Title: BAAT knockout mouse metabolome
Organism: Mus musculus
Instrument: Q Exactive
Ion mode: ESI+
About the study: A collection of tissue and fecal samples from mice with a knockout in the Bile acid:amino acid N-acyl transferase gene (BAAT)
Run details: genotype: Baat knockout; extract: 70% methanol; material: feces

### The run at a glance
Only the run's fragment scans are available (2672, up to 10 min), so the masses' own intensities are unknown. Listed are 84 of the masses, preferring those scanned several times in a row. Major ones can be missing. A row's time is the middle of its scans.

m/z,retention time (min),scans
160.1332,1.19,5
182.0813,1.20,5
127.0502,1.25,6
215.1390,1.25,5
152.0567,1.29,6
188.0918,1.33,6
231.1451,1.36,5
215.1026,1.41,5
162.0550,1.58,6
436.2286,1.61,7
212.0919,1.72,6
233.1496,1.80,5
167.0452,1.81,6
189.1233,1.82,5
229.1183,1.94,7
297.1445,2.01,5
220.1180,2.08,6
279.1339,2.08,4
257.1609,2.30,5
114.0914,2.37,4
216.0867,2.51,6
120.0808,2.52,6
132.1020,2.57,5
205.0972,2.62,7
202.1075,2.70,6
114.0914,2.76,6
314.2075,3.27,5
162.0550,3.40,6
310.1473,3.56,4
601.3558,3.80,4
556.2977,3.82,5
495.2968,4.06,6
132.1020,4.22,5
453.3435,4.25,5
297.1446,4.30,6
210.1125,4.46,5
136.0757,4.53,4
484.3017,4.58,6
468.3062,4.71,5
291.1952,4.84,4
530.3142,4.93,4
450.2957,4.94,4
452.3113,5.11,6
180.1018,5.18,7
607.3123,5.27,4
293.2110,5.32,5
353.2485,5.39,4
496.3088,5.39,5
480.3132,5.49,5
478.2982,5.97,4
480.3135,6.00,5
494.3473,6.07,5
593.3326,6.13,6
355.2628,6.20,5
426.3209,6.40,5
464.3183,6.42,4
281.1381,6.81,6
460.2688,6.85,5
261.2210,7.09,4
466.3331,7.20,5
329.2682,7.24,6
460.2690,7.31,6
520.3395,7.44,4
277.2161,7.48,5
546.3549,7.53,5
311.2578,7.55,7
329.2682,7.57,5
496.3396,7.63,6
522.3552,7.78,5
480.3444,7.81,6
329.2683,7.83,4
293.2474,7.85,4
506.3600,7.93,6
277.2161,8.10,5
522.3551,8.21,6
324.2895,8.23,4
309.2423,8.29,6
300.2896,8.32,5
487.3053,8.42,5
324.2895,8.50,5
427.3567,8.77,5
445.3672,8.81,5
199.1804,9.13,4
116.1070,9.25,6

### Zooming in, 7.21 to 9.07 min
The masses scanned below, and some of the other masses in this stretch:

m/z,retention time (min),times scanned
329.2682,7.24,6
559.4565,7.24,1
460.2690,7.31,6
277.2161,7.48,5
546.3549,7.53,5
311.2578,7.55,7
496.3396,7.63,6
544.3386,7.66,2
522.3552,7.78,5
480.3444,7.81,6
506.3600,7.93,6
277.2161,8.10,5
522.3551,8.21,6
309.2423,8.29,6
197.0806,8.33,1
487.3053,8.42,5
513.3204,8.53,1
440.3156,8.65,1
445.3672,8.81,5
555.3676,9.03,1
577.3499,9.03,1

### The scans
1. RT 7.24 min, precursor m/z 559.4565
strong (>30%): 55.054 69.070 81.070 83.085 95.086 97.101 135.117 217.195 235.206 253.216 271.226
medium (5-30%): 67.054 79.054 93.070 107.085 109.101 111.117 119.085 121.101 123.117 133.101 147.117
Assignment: Formula only (level 4): C32H62O7, [M+H]+.
Peaks:
55.054: C4H7+
67.054: C5H7+
69.070: C5H9+
79.054: C6H7+
81.070: C6H9+
83.085: C6H11+
93.070: C7H9+
95.086: C7H11+
97.101: C7H13+
107.085: C8H11+
109.101: C8H13+
111.117: C8H15+
119.085: C9H11+
121.101: C9H13+
123.117: C9H15+
133.101: C10H13+
135.117: C10H15+
147.117: C11H15+
217.195: C16H25+
235.206: C16H27O+
253.216: C16H29O2+
271.226: C16H31O3+

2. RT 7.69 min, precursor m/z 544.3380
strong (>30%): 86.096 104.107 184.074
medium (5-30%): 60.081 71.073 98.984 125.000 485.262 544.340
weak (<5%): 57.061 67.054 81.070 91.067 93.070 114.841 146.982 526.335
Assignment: Composition C26H52NNaO7P+; not identified further. Class: Glycerophospholipids. Another ion of the same compound would help confirm this.
Peaks:
60.081: C3H10N+
67.054: C5H7+
86.096: C5H12N+
104.107: C5H14NO+
146.982: C2H5NaO4P+
485.262: C23H43NaO7P+ (loss of C3H9N)
544.340: precursor

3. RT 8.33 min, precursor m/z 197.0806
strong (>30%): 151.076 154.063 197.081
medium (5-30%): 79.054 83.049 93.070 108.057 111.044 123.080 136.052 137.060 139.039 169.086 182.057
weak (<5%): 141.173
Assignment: Composition C10H13O4+; not identified further.
Peaks:
79.054: C6H7+
83.049: C5H7O+
93.070: C7H9+
108.057: C7H8O+•
111.044: C6H7O2+ (loss of C4H6O2)
123.080: C8H11O+ (loss of C2H2O3)
136.052: C8H8O2+•
137.060: C8H9O2+ (loss of C2H4O2)
139.039: C7H7O3+ (loss of C3H6O)
151.076: C9H11O2+ (loss of CH2O2)
154.063: C8H10O3+•
169.086: C9H13O3+ (loss of CO)
182.057: C9H10O4+•
197.081: precursor

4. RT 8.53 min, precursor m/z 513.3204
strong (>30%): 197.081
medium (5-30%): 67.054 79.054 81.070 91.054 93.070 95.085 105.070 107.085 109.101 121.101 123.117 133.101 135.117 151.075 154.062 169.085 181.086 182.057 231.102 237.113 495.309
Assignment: Ion formula probably C31H45O6+.
Peaks:
67.054: C5H7+
79.054: C6H7+
81.070: C6H9+
91.054: C7H7+
93.070: C7H9+
95.085: C7H11+
105.070: C8H9+
107.085: C8H11+
109.101: C8H13+
121.101: C9H13+
123.117: C9H15+
133.101: C10H13+
135.117: C10H15+
151.075: C9H11O2+
154.062: C8H10O3+•
169.085: C9H13O3+
181.086: C10H13O3+
197.081: C10H13O4+
231.102: C14H15O3+
237.113: C13H17O4+
495.309: C31H43O5+ (loss of H2O)

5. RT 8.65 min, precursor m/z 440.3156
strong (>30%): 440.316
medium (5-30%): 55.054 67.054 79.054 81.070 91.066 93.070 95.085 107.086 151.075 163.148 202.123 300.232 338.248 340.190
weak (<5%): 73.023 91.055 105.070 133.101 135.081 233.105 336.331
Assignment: Composition C28H42NO3+; not identified further.
Peaks:
55.054: C4H7+
67.054: C5H7+
79.054: C6H7+
81.070: C6H9+
91.055: C7H7+
93.070: C7H9+
95.085: C7H11+
105.070: C8H9+
107.086: C8H11+
133.101: C10H13+
135.081: C9H11O+
151.075: C9H11O2+
163.148: C12H19+
202.123: C13H16NO+
233.105: C13H15NO3+•
300.232: C20H30NO+
338.248: C23H32NO+
340.190: C21H26NO3+
440.316: precursor

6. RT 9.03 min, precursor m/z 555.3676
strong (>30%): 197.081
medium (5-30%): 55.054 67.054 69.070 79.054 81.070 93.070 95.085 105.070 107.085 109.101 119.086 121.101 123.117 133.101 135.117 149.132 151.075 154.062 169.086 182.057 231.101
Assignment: Composition C34H51O6+; not identified further.
Peaks:
55.054: C4H7+
67.054: C5H7+
69.070: C5H9+
79.054: C6H7+
81.070: C6H9+
93.070: C7H9+
95.085: C7H11+
105.070: C8H9+
107.085: C8H11+
109.101: C8H13+
119.086: C9H11+
121.101: C9H13+
123.117: C9H15+
133.101: C10H13+
135.117: C10H15+
149.132: C11H17+
151.075: C9H11O2+
154.062: C8H10O3+•
169.086: C9H13O3+
197.081: C10H13O4+
231.101: C14H15O3+

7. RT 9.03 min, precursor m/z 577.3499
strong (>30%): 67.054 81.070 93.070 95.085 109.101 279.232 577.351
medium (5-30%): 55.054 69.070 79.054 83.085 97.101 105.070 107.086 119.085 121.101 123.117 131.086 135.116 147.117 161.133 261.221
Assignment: Composition C34H50NaO6+; not identified further. Another ion of the same compound would help confirm this.
Peaks:
55.054: C4H7+
67.054: C5H7+
69.070: C5H9+
79.054: C6H7+
81.070: C6H9+
83.085: C6H11+
93.070: C7H9+
95.085: C7H11+
97.101: C7H13+
105.070: C8H9+
107.086: C8H11+
109.101: C8H13+
119.085: C9H11+
121.101: C9H13+
123.117: C9H15+
131.086: C10H11+
135.116: C10H15+
147.117: C11H15+
161.133: C12H17+
261.221: C18H29O+
279.232: C18H31O2+
577.351: precursor

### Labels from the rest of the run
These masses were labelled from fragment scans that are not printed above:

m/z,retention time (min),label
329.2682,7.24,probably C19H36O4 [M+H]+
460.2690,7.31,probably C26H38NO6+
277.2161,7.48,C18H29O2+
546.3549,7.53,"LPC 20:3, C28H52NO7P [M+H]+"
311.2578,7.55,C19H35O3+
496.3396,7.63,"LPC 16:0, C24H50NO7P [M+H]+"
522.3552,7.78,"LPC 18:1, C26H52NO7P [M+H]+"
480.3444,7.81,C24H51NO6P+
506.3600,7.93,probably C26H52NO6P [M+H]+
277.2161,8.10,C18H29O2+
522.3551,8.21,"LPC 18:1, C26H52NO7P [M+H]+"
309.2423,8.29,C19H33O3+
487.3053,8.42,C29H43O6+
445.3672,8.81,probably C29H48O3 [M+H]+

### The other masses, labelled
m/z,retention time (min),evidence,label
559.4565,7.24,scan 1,probably C32H62O7 [M+H]+
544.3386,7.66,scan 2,probably C26H52NNaO7P+
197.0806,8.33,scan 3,C10H13O4+
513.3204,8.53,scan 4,tentatively C31H45O6+
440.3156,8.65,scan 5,C28H42NO3+
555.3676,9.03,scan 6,C34H51O6+
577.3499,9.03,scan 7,probably C34H50NaO6+